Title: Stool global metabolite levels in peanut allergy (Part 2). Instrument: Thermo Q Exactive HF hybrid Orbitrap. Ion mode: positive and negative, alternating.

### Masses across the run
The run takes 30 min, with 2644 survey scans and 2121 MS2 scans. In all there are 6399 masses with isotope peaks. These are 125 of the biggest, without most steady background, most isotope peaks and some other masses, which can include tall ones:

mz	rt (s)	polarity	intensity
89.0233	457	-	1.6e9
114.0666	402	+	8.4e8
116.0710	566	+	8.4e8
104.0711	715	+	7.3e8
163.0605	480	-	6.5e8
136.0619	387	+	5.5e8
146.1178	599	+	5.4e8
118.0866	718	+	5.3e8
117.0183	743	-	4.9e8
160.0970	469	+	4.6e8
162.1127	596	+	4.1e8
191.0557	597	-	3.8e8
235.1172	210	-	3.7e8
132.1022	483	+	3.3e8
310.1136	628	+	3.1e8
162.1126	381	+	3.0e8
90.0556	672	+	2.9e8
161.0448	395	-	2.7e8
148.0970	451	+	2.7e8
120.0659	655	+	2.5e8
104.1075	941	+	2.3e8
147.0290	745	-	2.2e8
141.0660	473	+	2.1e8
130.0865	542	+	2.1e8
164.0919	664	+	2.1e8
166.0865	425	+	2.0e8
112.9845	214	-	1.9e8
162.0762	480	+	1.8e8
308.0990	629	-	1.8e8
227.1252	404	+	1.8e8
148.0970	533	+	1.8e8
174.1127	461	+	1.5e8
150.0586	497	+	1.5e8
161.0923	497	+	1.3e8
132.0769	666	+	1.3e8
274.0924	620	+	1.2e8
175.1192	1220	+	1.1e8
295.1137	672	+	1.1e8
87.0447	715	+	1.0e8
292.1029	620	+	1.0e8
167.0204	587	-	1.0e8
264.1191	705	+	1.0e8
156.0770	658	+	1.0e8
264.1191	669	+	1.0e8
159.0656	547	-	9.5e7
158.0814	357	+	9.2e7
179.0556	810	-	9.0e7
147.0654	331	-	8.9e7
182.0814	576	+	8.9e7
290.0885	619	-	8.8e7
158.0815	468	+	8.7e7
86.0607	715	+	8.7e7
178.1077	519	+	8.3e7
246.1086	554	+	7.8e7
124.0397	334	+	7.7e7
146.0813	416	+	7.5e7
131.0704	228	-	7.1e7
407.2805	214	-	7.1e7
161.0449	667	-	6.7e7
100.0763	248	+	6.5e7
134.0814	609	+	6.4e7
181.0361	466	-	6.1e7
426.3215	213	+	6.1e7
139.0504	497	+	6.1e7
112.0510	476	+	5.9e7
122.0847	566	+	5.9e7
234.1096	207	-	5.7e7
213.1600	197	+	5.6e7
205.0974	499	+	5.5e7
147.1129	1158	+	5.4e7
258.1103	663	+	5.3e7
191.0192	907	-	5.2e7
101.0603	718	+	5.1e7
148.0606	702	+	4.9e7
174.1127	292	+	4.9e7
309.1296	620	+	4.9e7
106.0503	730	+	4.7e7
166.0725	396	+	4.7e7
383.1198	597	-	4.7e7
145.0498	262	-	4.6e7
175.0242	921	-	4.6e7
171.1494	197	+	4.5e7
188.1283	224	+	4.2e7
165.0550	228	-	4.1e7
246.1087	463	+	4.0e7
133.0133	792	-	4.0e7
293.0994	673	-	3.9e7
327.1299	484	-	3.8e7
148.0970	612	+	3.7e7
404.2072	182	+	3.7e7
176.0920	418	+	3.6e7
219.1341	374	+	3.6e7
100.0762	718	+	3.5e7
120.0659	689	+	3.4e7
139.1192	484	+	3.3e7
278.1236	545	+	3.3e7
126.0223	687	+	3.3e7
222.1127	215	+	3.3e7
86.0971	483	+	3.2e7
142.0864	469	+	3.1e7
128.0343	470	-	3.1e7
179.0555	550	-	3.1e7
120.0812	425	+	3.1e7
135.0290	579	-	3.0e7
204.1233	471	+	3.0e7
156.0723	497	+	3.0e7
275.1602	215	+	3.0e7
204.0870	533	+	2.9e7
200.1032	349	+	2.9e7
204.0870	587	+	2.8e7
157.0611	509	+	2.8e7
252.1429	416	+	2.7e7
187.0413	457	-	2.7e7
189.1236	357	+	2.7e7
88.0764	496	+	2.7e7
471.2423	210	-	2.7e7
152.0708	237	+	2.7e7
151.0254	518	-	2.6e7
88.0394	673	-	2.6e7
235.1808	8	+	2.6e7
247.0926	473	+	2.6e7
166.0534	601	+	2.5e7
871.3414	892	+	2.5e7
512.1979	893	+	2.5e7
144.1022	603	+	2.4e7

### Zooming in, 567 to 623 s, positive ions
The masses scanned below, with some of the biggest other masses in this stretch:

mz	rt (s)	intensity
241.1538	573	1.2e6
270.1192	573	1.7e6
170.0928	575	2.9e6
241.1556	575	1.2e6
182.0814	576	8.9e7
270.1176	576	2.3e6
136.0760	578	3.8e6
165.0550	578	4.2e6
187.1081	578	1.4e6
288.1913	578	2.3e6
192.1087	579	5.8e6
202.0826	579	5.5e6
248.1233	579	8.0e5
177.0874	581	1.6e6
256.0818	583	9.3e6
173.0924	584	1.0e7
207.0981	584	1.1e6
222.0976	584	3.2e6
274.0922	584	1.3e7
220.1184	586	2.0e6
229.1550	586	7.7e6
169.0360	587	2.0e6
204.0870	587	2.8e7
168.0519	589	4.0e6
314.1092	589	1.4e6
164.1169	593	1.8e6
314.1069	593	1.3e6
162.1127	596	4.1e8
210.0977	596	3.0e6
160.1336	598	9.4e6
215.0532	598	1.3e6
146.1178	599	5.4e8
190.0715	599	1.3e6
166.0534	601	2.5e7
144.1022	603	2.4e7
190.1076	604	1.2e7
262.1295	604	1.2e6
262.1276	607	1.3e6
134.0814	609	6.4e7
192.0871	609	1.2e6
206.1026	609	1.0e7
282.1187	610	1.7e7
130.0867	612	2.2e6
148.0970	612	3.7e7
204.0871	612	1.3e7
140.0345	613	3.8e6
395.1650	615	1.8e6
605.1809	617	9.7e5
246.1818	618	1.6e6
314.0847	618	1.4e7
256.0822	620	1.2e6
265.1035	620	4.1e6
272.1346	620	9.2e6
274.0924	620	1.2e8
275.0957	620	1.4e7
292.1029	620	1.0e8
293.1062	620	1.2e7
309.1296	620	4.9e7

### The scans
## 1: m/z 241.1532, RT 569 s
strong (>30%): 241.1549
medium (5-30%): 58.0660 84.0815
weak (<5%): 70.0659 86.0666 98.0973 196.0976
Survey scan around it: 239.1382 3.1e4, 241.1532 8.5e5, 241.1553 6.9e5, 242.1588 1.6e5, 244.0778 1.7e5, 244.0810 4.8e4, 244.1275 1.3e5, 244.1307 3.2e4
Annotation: Ion formula C12H21N2O3+; adduct and structure open. (p = 1.00). Likely class: Carboxylic acids and derivatives.
Peaks:
  58.0660: C3H8N+
  70.0659: C4H8N+
  84.0815: C5H10N+
  98.0973: C6H12N+
  196.0976: C10H14NO3+ loss of C2H7N
  241.1549: C12H21N2O3+ precursor

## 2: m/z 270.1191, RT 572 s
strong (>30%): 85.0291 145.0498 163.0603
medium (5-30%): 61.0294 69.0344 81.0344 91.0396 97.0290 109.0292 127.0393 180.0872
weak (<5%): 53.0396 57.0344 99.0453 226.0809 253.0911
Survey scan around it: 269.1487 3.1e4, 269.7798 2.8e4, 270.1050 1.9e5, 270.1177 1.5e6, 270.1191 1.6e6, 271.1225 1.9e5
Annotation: Ion C9H20NO8+, likely [M+NH4]+ of C9H16O8; structure open. (p = 0.97).
Peaks:
  61.0294: C2H5O2+
  69.0344: C4H5O+
  81.0344: C5H5O+
  85.0291: C4H5O2+
  91.0396: C3H7O3+
  97.0290: C5H5O2+
  109.0292: C6H5O2+
  127.0393: C6H7O3+
  145.0498: C6H9O4+
  163.0603: C6H11O5+
  180.0872: C6H14NO5+ loss of C3H6O3
  253.0911: C9H17O8+ loss of NH3

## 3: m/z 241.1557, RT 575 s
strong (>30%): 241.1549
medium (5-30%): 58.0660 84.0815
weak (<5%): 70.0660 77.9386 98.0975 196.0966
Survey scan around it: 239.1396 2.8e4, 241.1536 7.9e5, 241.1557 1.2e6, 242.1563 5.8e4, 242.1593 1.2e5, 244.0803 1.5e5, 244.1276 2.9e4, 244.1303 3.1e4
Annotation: Ion formula C12H21N2O3+; adduct and structure open. (p = 1.00). Likely class: Carboxylic acids and derivatives.
Peaks:
  58.0660: C3H8N+
  70.0660: C4H8N+
  84.0815: C5H10N+
  196.0966: C10H14NO3+ loss of C2H7N
  241.1549: C12H21N2O3+ precursor

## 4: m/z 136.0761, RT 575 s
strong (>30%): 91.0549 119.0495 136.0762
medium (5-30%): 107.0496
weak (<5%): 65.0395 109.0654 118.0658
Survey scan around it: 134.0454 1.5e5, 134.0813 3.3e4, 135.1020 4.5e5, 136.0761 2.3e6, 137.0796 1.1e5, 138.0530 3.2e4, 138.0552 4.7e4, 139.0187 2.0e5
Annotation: Ion formula C8H10NO+; adduct and structure open. (p = 1.00).
Peaks:
  91.0549: C7H7+ loss of CH3NO
  107.0496: C7H7O+ loss of CH3N
  119.0495: C8H7O+ loss of NH3
  136.0762: C8H10NO+ precursor

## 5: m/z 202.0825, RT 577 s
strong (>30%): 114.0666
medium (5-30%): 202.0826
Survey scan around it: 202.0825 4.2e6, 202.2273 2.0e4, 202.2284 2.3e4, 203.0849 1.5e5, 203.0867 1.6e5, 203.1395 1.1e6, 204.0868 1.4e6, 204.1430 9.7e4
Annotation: Ion C7H12N3O4+, likely [M+H]+ of C7H11N3O4; structure open. (p = 0.76).
Peaks:
  114.0666: C4H8N3O+ loss of C3H4O3
  202.0826: C7H12N3O4+ precursor

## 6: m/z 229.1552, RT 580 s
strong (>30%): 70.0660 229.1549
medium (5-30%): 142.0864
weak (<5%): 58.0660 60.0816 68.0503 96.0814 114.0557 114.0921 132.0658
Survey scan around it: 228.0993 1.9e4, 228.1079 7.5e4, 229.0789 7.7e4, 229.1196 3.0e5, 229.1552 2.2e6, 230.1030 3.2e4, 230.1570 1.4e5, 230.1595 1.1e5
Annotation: Ion formula C11H21N2O3+; adduct and structure open. (p = 0.99).
Peaks:
  58.0660: C3H8N+
  60.0816: C3H10N+
  70.0660: C4H8N+
  96.0814: C6H10N+
  114.0557: C5H8NO2+
  132.0658: C5H10NO3+ loss of C6H11N
  142.0864: C7H12NO2+ loss of C4H9NO
  229.1549: C11H21N2O3+ precursor

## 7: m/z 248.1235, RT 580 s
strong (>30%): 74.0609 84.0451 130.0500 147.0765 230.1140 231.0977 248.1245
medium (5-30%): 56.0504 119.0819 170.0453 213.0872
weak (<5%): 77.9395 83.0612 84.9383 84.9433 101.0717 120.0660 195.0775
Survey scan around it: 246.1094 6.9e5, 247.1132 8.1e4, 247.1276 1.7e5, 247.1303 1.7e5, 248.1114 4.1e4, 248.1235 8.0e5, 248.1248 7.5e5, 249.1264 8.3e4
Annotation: [M+H]+ of C9H17N3O5; a weak lead is H-thr-gln-oh, CC(O)C(N)C(=O)NC(CCC(N)=O)C(=O)O or something close to it. (p = 0.56) The spectrum may be mixed.
Peaks:
  56.0504: C3H6N+
  74.0609: C3H8NO+
  84.0451: C4H6NO+
  119.0819: C4H11N2O2+
  130.0500: C5H8NO3+
  147.0765: C5H11N2O3+
  170.0453: C7H8NO4+
  213.0872: C9H13N2O4+ loss of H2O + NH3
  230.1140: C9H16N3O4+ loss of H2O
  231.0977: C9H15N2O5+ loss of NH3
  248.1245: C9H18N3O5+ precursor

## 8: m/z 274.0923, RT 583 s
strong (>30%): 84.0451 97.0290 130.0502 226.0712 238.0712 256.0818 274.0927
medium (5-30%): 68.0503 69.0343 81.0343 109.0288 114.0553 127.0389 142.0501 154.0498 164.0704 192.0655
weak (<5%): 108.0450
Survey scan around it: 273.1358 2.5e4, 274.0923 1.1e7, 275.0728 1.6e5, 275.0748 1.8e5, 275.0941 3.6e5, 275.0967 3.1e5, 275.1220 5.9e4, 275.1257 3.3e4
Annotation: Ion formula C11H16NO7+; adduct and structure open. (p = 0.99). Likely class: Carboxylic acids and derivatives.
Peaks:
  68.0503: C4H6N+
  69.0343: C4H5O+
  81.0343: C5H5O+
  84.0451: C4H6NO+
  97.0290: C5H5O2+
  109.0288: C6H5O2+
  114.0553: C5H8NO2+
  127.0389: C6H7O3+
  130.0502: C5H8NO3+
  142.0501: C6H8NO3+
  154.0498: C7H8NO3+
  164.0704: C9H10NO2+
  192.0655: C10H10NO3+
  226.0712: C10H12NO5+ loss of CH4O2
  238.0712: C11H12NO5+ loss of 2 H2O
  256.0818: C11H14NO6+ loss of H2O
  274.0927: C11H16NO7+ precursor
Structure candidates for C11H17NO8 [M+H-H2O]+, most likely first:
  N-Fructosyl pyroglutamate, O=C(O)C1CCC(=O)N1CC1(O)OC(CO)C(O)C1O, p=12%
  O=C(O)C1CCC(=O)N1CC1(O)OCC(O)C(O)C1O, p=7%
  O=C(CN1C(=O)CCC1C(=O)O)C(O)C(O)C(O)CO, p=4%
  something else, p=77%

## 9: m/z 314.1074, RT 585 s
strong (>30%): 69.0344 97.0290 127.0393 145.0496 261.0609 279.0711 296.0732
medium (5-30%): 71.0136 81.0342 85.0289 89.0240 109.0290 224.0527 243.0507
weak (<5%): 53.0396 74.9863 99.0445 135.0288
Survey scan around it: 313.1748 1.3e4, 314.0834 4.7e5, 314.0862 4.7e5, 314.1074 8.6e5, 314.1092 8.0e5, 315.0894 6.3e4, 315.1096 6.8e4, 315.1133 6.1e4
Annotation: Ion C10H20NO10+, likely [M+NH4]+ of C10H16O10; structure open. (p = 0.95).
Peaks:
  69.0344: C4H5O+
  71.0136: C3H3O2+
  81.0342: C5H5O+
  85.0289: C4H5O2+
  89.0240: C3H5O3+
  97.0290: C5H5O2+
  99.0445: C5H7O2+
  109.0290: C6H5O2+
  127.0393: C6H7O3+
  145.0496: C6H9O4+
  243.0507: C10H11O7+
  261.0609: C10H13O8+ loss of 2 H2O + NH3
  279.0711: C10H15O9+ loss of H2O + NH3
Structure candidates for C10H16O10 [M+NH4]+, most likely first:
  O=CC(OC(=O)C(O)CC(=O)O)C(O)C(O)C(O)CO, p=10%
  O=C(CC(O)C(=O)O)OCC1OC(O)C(O)C(O)C1O (in silico), p=9%
  O=C(O)CC(O)C(=O)OCC1OC(O)C(O)C(O)C1O, p=7%
  something else, p=74%

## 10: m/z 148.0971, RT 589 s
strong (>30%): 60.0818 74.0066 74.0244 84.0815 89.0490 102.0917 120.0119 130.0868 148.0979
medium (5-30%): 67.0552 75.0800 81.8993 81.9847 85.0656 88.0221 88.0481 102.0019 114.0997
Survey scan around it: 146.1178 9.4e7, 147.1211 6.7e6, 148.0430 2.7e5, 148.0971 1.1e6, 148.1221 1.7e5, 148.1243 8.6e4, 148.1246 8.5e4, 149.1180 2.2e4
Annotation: Ion formula C6H14NO3+; adduct and structure open. (p = 1.00). Likely class: Carboxylic acids and derivatives.
Peaks:
  60.0818: C3H10N+ loss of C3H4O3
  67.0552: C5H7+
  74.0244: C2H4NO2+ loss of C4H10O
  75.0800: C4H11O+ loss of C2H3NO2
  84.0815: C5H10N+ loss of CH2O2 + H2O
  85.0656: C5H9O+ loss of CH5NO2
  102.0917: C5H12NO+ loss of CH2O2
  130.0868: C6H12NO2+ loss of H2O
  148.0979: C6H14NO3+ precursor

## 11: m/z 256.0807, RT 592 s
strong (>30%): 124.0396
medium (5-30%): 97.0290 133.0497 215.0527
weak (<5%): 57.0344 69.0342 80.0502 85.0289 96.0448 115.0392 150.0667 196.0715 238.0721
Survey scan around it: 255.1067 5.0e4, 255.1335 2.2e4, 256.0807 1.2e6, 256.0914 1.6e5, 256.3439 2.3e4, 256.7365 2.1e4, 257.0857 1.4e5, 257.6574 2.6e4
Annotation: Comes out with scan 8, which has this ion among its fragments, so it may be a piece formed before the scan. Going by this scan only: Ion formula C11H14NO6+; adduct and structure open. (p = 1.00). Likely class: Organooxygen compounds.
Peaks:
  97.0290: C5H5O2+
  124.0396: C6H6NO2+
  133.0497: C5H9O4+

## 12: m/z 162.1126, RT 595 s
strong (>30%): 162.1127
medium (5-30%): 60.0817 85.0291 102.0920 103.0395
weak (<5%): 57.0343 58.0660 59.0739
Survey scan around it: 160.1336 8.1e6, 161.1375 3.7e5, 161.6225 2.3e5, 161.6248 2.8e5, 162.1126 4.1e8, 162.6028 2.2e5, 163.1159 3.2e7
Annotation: Ion formula C7H16NO3+; adduct and structure open. (p = 1.00). Likely class: Organonitrogen compounds.
Peaks:
  57.0343: C3H5O+
  58.0660: C3H8N+
  60.0817: C3H10N+
  85.0291: C4H5O2+
  102.0920: C5H12NO+ loss of C2H4O2
  103.0395: C4H7O3+ loss of C3H9N
  162.1127: C7H16NO3+ precursor

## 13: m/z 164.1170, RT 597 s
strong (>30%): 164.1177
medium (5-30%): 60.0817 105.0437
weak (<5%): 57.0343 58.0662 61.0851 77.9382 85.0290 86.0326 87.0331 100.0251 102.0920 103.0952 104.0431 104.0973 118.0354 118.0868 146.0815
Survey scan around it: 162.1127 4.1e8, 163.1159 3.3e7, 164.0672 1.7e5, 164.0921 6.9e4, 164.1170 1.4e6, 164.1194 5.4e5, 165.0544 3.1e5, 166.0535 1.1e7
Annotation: Neutral losses: C3H9N to 105.0437. Small ions: 118.0868 C5H12NO2+, 102.0920 C5H12NO+, 60.0817 C3H10N+.

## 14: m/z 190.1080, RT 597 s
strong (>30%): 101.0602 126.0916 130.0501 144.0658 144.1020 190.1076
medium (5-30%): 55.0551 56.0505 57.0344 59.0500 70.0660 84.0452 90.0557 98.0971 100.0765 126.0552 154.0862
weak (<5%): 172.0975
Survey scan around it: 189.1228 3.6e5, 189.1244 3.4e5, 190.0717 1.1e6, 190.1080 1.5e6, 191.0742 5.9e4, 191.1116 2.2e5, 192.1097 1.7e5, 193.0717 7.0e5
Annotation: Ion formula C8H16NO4+; adduct and structure open. This scan alone may not settle the call. (p = 0.98).
Peaks:
  55.0551: C4H7+
  56.0505: C3H6N+
  57.0344: C3H5O+
  59.0500: C3H7O+
  70.0660: C4H8N+
  84.0452: C4H6NO+
  90.0557: C3H8NO2+
  98.0971: C6H12N+ loss of C2H4O4
  100.0765: C5H10NO+ loss of C3H6O3
  101.0602: C5H9O2+ loss of C3H7NO2
  126.0552: C6H8NO2+
  126.0916: C7H12NO+ loss of CH2O2 + H2O
  130.0501: C5H8NO3+ loss of C3H8O
  144.0658: C6H10NO3+ loss of C2H6O
  144.1020: C7H14NO2+ loss of CH2O2
  154.0862: C8H12NO2+ loss of 2 H2O
  172.0975: C8H14NO3+ loss of H2O
  190.1076: C8H16NO4+ precursor

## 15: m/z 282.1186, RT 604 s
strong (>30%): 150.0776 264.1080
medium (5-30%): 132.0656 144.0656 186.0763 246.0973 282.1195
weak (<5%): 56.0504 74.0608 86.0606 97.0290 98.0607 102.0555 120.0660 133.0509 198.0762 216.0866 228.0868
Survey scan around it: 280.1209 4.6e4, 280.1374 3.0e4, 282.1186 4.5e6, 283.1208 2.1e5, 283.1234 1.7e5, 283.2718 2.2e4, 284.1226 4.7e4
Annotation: Ion formula C10H20NO8+; adduct and structure open.

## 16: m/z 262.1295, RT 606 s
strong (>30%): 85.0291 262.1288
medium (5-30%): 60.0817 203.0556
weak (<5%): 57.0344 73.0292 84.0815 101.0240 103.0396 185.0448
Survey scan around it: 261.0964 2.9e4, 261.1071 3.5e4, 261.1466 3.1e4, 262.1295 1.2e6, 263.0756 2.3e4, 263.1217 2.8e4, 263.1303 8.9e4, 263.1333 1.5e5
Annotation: CAR 4:1;O2, C11H19NO6, [M+H]+ (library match).
Peaks:
  57.0344: C3H5O+
  60.0817: C3H10N+
  73.0292: C3H5O2+
  85.0291: C4H5O2+
  101.0240: C4H5O3+
  103.0396: C4H7O3+
  185.0448: C8H9O5+
  203.0556: C8H11O6+ loss of C3H9N
  262.1288: C11H20NO6+ precursor

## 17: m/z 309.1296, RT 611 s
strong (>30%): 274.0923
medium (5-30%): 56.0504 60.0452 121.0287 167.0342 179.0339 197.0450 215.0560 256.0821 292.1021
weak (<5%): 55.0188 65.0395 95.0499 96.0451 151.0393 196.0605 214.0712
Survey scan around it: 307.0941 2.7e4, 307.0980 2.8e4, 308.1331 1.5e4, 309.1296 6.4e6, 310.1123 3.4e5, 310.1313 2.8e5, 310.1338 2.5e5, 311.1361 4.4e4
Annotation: Tentative composition C11H21N2O8+. (p = 0.80).
Peaks:
  56.0504: C3H6N+
  60.0452: C2H6NO+
  121.0287: C7H5O2+
  167.0342: C8H7O4+
  179.0339: C9H7O4+
  196.0605: C9H10NO4+
  197.0450: C9H9O5+
  215.0560: C9H11O6+
  256.0821: C11H14NO6+ loss of 2 H2O + NH3
  274.0923: C11H16NO7+ loss of H2O + NH3
  292.1021: C11H18NO8+ loss of NH3

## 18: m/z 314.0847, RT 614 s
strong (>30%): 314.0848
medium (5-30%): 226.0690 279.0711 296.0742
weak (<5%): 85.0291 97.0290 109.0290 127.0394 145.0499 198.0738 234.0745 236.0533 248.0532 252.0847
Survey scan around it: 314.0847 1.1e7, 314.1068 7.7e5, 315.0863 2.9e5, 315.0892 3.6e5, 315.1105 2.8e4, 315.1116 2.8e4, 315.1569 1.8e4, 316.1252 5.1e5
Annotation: Appears at about the same time as scan 17, and the two masses fit one molecule, C11H17NO8, as [M+NH4]+ there and [M+Na]+ here. So this ion is probably C11H17NNaO8+.
Peaks:
  85.0291: C4H5O2+
  97.0290: C5H5O2+
  109.0290: C6H5O2+
  127.0394: C6H7O3+
  145.0499: C6H9O4+
  198.0738: C7H13NNaO4+
  226.0690: C8H13NNaO5+ loss of C3H4O3
  234.0745: C10H13NNaO4+ loss of CH4O4
  236.0533: C9H11NNaO5+ loss of C2H6O3
  252.0847: C10H15NNaO5+ loss of CH2O3
  296.0742: C11H15NNaO7+ loss of H2O
  314.0848: C11H17NNaO8+ precursor
Structure candidates for C11H17NO8 [M+Na]+, most likely first:
  5-N-Acetyl-2-deoxy-2,3-didehydro-neuraminic acid, CC(=O)NC1C(O)C=C(C(=O)O)OC1C(O)C(O)CO, p=48%
  N-acetyl-2,7-anhydro-alpha-neuraminic acid, CC(=O)NC1C(O)CC2(C(=O)O)OC(C(O)CO)C1O2, p=5%
  CC(=O)NC1C2CC(O)(OC1C(O)C(O)CO)C(=O)O2, p=3%
  something else, p=44%

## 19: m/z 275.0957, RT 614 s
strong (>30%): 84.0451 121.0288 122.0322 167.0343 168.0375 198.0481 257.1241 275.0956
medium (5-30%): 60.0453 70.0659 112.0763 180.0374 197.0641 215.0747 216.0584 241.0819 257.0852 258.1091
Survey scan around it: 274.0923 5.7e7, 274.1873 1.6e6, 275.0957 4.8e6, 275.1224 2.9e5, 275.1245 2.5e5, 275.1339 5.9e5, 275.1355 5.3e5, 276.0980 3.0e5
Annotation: Neutral losses: H2O to 257.0852, C2H4O2 to 215.0747. Small ions: 84.0451 C4H6NO+, 70.0659 C4H8N+, 60.0453 C2H6NO+.

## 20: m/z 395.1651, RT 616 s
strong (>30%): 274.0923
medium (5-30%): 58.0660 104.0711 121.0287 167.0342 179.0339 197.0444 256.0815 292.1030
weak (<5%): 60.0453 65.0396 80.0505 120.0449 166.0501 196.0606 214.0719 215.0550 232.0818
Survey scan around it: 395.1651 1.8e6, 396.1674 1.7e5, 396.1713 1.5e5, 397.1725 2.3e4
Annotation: Small ions: 104.0711 C4H10NO2+, 58.0660 C3H8N+.

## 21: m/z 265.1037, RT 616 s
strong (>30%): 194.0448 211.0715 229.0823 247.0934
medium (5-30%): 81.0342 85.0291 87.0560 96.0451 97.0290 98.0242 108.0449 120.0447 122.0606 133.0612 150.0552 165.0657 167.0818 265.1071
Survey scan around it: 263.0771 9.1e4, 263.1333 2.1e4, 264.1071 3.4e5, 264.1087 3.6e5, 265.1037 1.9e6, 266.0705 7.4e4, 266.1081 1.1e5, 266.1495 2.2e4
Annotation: Ion C9H17N2O7+, likely [M+H]+ of C9H16N2O7; structure open. (p = 0.96). Likely class: Carboxylic acids and derivatives.
Peaks:
  81.0342: C5H5O+
  85.0291: C4H5O2+
  87.0560: C3H7N2O+
  96.0451: C5H6NO+
  97.0290: C5H5O2+
  98.0242: C4H4NO2+
  108.0449: C6H6NO+
  120.0447: C7H6NO+
  122.0606: C7H8NO+
  133.0612: C4H9N2O3+
  150.0552: C8H8NO2+
  165.0657: C8H9N2O2+
  167.0818: C8H11N2O2+
  194.0448: C9H8NO4+
  211.0715: C9H11N2O4+ loss of 3 H2O
  229.0823: C9H13N2O5+ loss of 2 H2O
  247.0934: C9H15N2O6+ loss of H2O

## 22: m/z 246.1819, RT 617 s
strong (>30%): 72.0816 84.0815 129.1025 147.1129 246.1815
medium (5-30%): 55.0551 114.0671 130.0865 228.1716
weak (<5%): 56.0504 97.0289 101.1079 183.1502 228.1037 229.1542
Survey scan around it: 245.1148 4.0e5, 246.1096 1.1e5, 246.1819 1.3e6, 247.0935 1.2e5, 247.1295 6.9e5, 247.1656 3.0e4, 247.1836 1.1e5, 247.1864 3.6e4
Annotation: [M+H]+ of C11H23N3O3; a weak lead is Valyllysine, CC(C)C(N)C(=O)NC(CCCCN)C(=O)O or something close to it. (p = 0.62). Likely class: Carboxylic acids and derivatives.
Peaks:
  55.0551: C4H7+
  72.0816: C4H10N+
  84.0815: C5H10N+
  114.0671: C4H8N3O+
  129.1025: C6H13N2O+
  130.0865: C6H12NO2+
  147.1129: C6H15N2O2+ loss of C5H9NO
  228.1716: C11H22N3O2+ loss of H2O
  246.1815: C11H24N3O3+ precursor

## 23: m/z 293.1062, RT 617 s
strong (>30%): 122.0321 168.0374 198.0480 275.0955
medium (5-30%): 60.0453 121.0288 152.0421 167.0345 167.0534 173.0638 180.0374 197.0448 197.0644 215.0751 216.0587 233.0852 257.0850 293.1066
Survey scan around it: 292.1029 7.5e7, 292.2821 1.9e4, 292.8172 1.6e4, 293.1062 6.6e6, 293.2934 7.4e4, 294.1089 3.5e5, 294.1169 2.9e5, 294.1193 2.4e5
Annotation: Tentative composition C11H18NO8+. What was isolated is the M+1 isotope of that ion.

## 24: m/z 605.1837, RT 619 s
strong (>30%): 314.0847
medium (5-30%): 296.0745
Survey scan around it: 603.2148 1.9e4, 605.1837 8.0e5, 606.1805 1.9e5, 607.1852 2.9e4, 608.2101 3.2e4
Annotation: Elutes with scan 18, and together they fit one molecule, C11H17NO8, as [M+Na]+ there and [2M+Na]+ here. That would make the ion C22H34N2NaO16+.
Peaks:
  296.0745: C11H15NNaO7+
  314.0847: C11H17NNaO8+

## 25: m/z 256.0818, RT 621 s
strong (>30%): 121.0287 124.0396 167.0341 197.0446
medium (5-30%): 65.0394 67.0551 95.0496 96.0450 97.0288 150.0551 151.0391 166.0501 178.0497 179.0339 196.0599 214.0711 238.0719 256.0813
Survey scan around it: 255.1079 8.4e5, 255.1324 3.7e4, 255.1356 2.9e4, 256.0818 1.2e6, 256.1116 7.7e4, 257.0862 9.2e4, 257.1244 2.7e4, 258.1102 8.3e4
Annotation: Comes out with scan 17, and together they fit one molecule, C11H17NO8, as [M+NH4]+ there and [M+H-2H2O]+ here. That would make the ion C11H14NO6+.
Peaks:
  95.0496: C6H7O+
  96.0450: C5H6NO+
  97.0288: C5H5O2+
  121.0287: C7H5O2+
  124.0396: C6H6NO2+
  150.0551: C8H8NO2+
  151.0391: C8H7O3+
  166.0501: C8H8NO3+ loss of C3H6O3
  167.0341: C8H7O4+ loss of C3H7NO2
  178.0497: C9H8NO3+ loss of C2H6O3
  179.0339: C9H7O4+ loss of C2H7NO2
  196.0599: C9H10NO4+ loss of C2H4O2
  197.0446: C9H9O5+ loss of C2H5NO
  214.0711: C9H12NO5+ loss of C2H2O
  238.0719: C11H12NO5+ loss of H2O
  256.0813: C11H14NO6+ precursor

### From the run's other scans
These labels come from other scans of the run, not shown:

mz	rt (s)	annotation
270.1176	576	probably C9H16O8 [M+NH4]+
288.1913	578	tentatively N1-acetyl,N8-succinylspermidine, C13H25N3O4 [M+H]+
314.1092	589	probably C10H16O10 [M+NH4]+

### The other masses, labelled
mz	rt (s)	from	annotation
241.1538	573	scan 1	C12H21N2O3+
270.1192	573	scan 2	probably C9H16O8 [M+NH4]+
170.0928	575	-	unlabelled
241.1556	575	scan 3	C12H21N2O3+
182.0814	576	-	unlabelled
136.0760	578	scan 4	C8H10NO+
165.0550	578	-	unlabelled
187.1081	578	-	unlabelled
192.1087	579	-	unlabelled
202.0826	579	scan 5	probably C7H11N3O4 [M+H]+
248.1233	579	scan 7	tentatively H-thr-gln-oh or an isomer, C9H17N3O5 [M+H]+ (the spectrum may be mixed)
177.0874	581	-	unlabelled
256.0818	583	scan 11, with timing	C11H14NO6+, probably an in-source fragment of the molecule that gives 274.0922 (C11H16NO7+)
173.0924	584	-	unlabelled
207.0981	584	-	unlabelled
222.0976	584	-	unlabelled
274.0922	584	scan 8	C11H16NO7+
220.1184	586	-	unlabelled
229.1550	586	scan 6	C11H21N2O3+
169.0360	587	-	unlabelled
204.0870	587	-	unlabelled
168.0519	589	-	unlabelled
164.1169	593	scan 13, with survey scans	probably an isotope peak of 162.1127
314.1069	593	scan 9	probably C10H16O10 [M+NH4]+
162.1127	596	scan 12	C7H16NO3+
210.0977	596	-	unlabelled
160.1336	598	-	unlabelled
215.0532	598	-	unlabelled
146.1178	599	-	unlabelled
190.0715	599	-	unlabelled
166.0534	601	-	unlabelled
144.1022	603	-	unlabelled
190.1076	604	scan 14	probably C8H16NO4+
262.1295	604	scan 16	putatively CAR 4:1;O2, C11H19NO6 [M+H]+
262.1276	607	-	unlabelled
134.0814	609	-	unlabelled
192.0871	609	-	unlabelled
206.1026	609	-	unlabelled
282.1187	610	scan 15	probably C10H20NO8+
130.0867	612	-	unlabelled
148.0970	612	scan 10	C6H14NO3+
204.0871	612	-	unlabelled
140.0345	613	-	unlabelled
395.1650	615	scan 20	unlabelled
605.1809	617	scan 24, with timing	probably [2M+Na]+ of the molecule that gives 309.1296 (tentatively C11H17NO8)
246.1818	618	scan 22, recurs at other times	tentatively Valyllysine or an isomer, C11H23N3O3 [M+H]+ (perhaps background, or a peak's tail)
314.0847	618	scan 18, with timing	probably [M+Na]+ of the molecule that gives 309.1296 (tentatively C11H17NO8)
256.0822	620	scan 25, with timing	probably [M+H-2H2O]+ of the molecule that gives 309.1296 (tentatively C11H17NO8)
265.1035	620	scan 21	probably C9H16N2O7 [M+H]+
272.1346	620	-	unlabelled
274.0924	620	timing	probably [M+H-H2O]+ of the molecule that gives 309.1296 (tentatively C11H17NO8)
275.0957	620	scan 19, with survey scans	probably an isotope peak of 274.0924
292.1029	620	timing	probably [M+H]+ of the molecule that gives 309.1296 (tentatively C11H17NO8)
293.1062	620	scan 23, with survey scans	probably an isotope peak of 292.1029
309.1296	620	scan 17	tentatively C11H21N2O8+, which with 292.1029, 314.0847, 274.0924, 256.0822 and 605.1809 fits [M+NH4]+ of C11H17NO8

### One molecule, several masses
- At 620 s, 6 masses probably come from one molecule, C11H17NO8: 309.1296 [M+NH4]+, 292.1029 [M+H]+, 314.0847 [M+Na]+, 274.0924 [M+H-H2O]+, 256.0822 [M+H-2H2O]+ and 605.1809 [2M+Na]+.